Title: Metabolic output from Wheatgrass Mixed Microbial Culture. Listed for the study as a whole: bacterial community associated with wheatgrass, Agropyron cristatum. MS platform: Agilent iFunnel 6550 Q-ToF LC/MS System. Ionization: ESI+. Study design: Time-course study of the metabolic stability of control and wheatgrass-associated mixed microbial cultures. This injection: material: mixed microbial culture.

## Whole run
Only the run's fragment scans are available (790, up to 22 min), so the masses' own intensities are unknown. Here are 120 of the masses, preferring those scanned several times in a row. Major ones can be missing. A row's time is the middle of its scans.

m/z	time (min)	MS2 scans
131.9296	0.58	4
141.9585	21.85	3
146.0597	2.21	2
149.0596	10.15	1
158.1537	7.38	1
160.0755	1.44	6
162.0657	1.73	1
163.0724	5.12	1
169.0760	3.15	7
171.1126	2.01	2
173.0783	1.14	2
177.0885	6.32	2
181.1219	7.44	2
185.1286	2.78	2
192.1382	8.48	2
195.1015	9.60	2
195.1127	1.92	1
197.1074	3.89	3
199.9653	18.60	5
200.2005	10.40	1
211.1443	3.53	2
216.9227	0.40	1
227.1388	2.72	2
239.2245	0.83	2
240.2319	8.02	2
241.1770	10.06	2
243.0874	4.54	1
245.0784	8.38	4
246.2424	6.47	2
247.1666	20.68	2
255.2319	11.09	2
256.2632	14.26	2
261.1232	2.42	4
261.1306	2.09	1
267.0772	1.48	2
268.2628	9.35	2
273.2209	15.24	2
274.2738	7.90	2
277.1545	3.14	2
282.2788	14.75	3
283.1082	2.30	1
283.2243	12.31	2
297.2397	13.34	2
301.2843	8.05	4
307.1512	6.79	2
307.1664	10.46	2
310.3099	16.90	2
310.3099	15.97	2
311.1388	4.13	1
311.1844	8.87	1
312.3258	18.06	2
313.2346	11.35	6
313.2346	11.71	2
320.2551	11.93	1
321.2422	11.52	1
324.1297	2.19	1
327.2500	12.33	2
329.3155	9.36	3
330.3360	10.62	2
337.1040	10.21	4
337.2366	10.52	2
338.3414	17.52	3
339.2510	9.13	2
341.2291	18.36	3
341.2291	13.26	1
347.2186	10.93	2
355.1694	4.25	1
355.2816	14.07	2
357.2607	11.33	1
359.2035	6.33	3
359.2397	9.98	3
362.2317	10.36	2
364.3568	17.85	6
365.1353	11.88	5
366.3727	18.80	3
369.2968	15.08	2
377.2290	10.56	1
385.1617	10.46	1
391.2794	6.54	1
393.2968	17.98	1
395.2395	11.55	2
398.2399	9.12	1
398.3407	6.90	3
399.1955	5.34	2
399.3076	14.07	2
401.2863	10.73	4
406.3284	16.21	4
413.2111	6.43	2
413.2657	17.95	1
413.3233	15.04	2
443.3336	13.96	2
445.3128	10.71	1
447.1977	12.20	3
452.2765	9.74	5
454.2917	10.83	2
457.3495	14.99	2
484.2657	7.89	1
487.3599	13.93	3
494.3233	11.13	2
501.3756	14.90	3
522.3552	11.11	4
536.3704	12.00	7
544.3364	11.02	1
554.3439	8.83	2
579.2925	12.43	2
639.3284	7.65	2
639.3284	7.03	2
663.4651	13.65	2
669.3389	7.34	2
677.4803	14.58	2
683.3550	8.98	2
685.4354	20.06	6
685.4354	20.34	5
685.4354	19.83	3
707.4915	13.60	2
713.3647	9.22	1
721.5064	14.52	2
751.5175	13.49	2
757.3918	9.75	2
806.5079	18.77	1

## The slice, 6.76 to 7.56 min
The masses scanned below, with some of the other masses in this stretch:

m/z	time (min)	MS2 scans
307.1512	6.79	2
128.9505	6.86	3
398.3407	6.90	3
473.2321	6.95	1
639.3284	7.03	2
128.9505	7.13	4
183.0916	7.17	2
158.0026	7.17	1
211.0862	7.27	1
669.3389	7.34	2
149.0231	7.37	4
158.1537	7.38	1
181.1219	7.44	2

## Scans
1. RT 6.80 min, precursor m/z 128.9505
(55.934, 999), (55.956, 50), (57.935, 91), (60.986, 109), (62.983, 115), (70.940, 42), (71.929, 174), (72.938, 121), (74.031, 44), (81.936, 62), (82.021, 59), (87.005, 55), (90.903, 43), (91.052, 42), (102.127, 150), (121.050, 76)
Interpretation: Likely inorganic or metal-containing ion. Estimated probability 0.80.

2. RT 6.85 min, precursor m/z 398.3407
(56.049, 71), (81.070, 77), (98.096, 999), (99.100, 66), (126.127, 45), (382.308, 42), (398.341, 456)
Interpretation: [M+H]+ of C27H43NO; a weak lead is Solanidine, CC1CCC2C(C)C3C(CC4C5CC=C6CC(O)CCC6(C)C5CCC43C)N2C1 or something close to it. Estimated probability 0.66.
Fragment ions:
398.341 = C27H44NO+ (precursor)
382.308 = C26H40NO+ (CH4 lost)
126.127 = C8H16N+
98.096 = C6H12N+
81.070 = C6H9+
56.049 = C3H6N+
Structure candidates for C27H43NO [M+H]+, most likely first:
Solanidine, CC1CCC2C(C)C3C(CC4C5CC=C6CC(O)CCC6(C)C5CCC43C)N2C1, p=0.48
CC1CCC2C(C)C3(C)C4CCC5C(CC=C6CC(O)CCC65C)C4CC3N2C1, p=0.07
CC1CCC2C(C)C3CCC4C5CC=C6CC(O)CCC6(C)C5CCC34CN2C1, p=0.06
Veralinine, CC1CCC(C(C)C2(C)CCC3C2=CCC2C3CC=C3CC(O)CCC32C)NC1, p=0.05
CC1CCC2C(C)C3CCC4C(CC5C4CC=C4CC(O)CCC45C)C3CN2C1, p=0.04
other, p=0.30

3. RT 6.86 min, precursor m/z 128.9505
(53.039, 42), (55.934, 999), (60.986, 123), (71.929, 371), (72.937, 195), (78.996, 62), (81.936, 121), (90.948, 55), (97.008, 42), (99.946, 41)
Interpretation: Likely inorganic or metal-containing ion. Estimated probability 0.80.

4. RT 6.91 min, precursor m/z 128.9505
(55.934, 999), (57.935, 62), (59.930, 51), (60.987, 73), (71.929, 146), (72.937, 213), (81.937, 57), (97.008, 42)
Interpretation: Likely inorganic or metal-containing ion. Estimated probability 0.80.

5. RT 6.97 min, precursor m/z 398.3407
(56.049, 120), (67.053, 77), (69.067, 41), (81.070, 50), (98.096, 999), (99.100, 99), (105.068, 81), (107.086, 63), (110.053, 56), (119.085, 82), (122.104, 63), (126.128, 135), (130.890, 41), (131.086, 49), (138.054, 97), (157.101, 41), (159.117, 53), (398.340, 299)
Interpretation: [M+H]+ of C27H43NO; best candidate, uncertain: Solanidine, CC1CCC2C(C)C3C(CC4C5CC=C6CC(O)CCC6(C)C5CCC43C)N2C1. Estimated probability 0.58. Likely class: Steroids and steroid derivatives.
Fragment ions:
398.340 = C27H44NO+ (precursor)
159.117 = C12H15+
157.101 = C12H13+
131.086 = C10H11+
126.128 = C8H16N+
119.085 = C9H11+
107.086 = C8H11+
98.096 = C6H12N+
81.070 = C6H9+
67.053 = C5H7+
56.049 = C3H6N+
Structure candidates, most likely first:
Solanidine, CC1CCC2C(C)C3C(CC4C5CC=C6CC(O)CCC6(C)C5CCC43C)N2C1 as [M+H]+, p=0.58
CC1CCC2C(C)C3C(CC4C5CCC6=CC(O)CCC6(C)C5CCC43C)N2C1 as [M+H]+, p=0.11
Teinemine, CC1CCC(C(C)C2C(O)CC3C4CC=C5CC(O)CCC5(C)C4CCC32C)NC1 as [M+H-H2O]+, p=0.06
other, p=0.25

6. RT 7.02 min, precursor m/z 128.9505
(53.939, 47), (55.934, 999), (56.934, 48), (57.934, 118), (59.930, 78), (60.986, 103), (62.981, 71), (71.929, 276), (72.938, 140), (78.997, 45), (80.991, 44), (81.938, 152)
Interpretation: Likely inorganic or metal-containing ion. Estimated probability 0.80.

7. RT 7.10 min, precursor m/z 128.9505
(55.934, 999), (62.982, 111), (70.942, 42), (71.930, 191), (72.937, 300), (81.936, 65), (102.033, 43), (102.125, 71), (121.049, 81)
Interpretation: Likely inorganic or metal-containing ion. Estimated probability 0.80.

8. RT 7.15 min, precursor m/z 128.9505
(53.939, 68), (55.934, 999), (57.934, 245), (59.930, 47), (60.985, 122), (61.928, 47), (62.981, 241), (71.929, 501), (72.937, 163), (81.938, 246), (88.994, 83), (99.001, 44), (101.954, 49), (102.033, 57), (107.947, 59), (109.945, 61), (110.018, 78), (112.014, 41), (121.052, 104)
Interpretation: Likely inorganic or metal-containing ion. Estimated probability 0.80.

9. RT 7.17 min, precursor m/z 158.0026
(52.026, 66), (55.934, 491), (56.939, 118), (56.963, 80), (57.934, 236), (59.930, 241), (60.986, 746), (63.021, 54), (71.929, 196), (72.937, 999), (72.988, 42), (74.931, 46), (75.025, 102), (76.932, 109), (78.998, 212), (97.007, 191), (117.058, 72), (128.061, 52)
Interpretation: Likely inorganic or metal-containing ion. Estimated probability 0.80.

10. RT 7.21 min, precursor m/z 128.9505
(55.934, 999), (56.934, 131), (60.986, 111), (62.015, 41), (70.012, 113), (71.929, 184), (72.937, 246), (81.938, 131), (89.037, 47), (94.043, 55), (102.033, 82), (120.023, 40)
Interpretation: Likely inorganic or metal-containing ion. Estimated probability 0.80.

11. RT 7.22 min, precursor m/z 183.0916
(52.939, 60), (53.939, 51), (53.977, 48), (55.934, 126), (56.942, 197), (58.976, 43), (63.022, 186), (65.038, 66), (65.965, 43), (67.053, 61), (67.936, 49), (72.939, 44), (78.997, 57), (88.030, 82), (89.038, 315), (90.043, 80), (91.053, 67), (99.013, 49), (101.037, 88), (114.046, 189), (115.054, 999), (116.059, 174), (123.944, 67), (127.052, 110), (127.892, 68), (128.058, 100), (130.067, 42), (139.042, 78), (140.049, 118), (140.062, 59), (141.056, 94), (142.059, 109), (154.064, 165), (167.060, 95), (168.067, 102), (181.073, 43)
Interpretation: Ion C12H11N2+, likely [M+H]+ of C12H10N2; structure open. Estimated probability 0.96.
Fragment ions:
168.067 = C11H8N2+•
167.060 = C11H7N2+ (CH4 lost)
154.064 = C11H8N+ (CH3N lost)
140.049 = C10H6N+ (C2H5N lost)
115.054 = C9H7+ (C3H4N2 lost)
114.046 = C9H6+•
101.037 = C8H5+ (C4H6N2 lost)
91.053 = C7H7+ (C5H4N2 lost)
89.038 = C7H5+ (C5H6N2 lost)
67.053 = C5H7+ (C7H4N2 lost)
65.038 = C5H5+ (C7H6N2 lost)
63.022 = C5H3+ (C7H8N2 lost)
Structure candidates for C12H10N2 [M+H]+, most likely first:
Harman, Cc1nccc2c1[nH]c1ccccc12, p=0.48
other, p=0.52

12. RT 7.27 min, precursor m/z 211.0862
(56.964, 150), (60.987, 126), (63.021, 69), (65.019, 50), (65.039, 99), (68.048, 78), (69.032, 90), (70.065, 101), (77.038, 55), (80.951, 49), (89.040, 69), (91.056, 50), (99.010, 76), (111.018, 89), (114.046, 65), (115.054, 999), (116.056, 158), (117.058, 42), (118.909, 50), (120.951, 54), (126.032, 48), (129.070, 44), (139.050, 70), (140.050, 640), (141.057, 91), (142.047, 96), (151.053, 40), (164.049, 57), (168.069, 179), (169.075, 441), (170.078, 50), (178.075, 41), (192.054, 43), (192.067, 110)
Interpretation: Tentative composition C13H11N2O+. Estimated probability 0.51.
Fragment ions:
192.067 = C13H8N2+•
169.075 = C11H9N2+ (C2H2O lost)
140.050 = C10H6N+ (C3H5NO lost)
129.070 = C10H9+ (C3H2N2O lost)
115.054 = C9H7+ (C4H4N2O lost)
77.038 = C6H5+ (C7H6N2O lost)
65.039 = C5H5+ (C8H6N2O lost)

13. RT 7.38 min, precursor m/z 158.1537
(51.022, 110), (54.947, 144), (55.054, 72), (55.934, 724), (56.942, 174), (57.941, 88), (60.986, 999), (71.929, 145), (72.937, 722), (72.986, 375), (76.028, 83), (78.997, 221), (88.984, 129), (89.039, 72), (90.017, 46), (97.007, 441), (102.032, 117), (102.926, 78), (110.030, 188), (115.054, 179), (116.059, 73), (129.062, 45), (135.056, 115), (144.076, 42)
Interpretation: Tentative composition C9H20NO+. A better scan would help confirm this. Much of the strong signal is not assigned to this ion.

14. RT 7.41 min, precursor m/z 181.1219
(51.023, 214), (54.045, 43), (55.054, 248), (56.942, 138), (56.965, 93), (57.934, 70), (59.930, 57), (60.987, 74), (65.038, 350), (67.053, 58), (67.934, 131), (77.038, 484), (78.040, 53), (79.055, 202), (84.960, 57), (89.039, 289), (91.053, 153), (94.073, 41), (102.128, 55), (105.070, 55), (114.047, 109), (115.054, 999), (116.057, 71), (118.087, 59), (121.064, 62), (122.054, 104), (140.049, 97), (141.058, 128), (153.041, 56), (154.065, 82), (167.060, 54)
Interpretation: Ion C11H17O2+, likely [M+H]+ of C11H16O2; structure open. Estimated probability 0.78.
Fragment ions:
121.064 = C8H9O+ (C3H8O lost)
115.054 = C9H7+
105.070 = C8H9+ (C3H8O2 lost)
91.053 = C7H7+ (C4H10O2 lost)
89.039 = C7H5+
79.055 = C6H7+ (C5H10O2 lost)
77.038 = C6H5+ (C5H12O2 lost)
67.053 = C5H7+ (C6H10O2 lost)
65.038 = C5H5+ (C6H12O2 lost)
55.054 = C4H7+ (C7H10O2 lost)
51.023 = C4H3+ (C7H14O2 lost)
Structure candidates for C11H16O2 [M+H]+, most likely first:
Dihydroactinidiolide, CC1(C)CCCC2(C)OC(=O)C=C12, p=0.08
4-(4-methylpent-3-enyl)-2,3-dihydropyran-6-one, CC(C)=CCCC1=CC(=O)OCC1, p=0.05
other, p=0.87

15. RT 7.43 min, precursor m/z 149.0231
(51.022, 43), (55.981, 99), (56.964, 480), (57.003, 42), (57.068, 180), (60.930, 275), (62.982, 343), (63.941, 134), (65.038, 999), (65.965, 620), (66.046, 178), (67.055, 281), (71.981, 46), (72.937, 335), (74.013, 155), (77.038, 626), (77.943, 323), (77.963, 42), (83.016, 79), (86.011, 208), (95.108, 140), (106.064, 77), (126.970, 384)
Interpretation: Tentative composition C8H5O3+. Much of the strong signal is not assigned to this ion.

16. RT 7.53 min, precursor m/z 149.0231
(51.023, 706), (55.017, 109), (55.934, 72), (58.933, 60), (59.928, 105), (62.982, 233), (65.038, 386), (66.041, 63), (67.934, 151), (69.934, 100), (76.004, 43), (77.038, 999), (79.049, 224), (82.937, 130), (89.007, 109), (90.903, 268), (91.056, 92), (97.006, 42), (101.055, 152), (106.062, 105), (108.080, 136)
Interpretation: The ion is C8H5O3+. Estimated probability 0.98.
Fragment ions:
77.038 = C6H5+ (C2O3 lost)
65.038 = C5H5+ (C3O3 lost)
51.023 = C4H3+ (C4H2O3 lost)

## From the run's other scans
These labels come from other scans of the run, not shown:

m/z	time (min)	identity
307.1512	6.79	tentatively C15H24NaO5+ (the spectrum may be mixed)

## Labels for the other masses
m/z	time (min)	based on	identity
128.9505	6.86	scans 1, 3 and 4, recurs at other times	probably an inorganic or metal-containing ion (perhaps background, or a peak's tail)
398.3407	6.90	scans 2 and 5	tentatively Solanidine or an isomer, C27H43NO [M+H]+
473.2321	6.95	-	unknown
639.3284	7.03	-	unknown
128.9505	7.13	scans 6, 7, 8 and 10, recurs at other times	probably an inorganic or metal-containing ion (perhaps background, or a peak's tail)
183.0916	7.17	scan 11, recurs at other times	probably C12H10N2 [M+H]+ (perhaps background, or a peak's tail)
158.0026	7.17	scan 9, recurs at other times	probably an inorganic or metal-containing ion (perhaps background, or a peak's tail)
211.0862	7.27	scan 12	tentatively C13H11N2O+
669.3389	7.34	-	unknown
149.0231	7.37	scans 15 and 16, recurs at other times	tentatively C8H5O3+ (the spectrum may be mixed) (perhaps background, or a peak's tail)
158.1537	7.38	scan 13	tentatively C9H20NO+ (the spectrum may be mixed)
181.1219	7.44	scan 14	probably C11H16O2 [M+H]+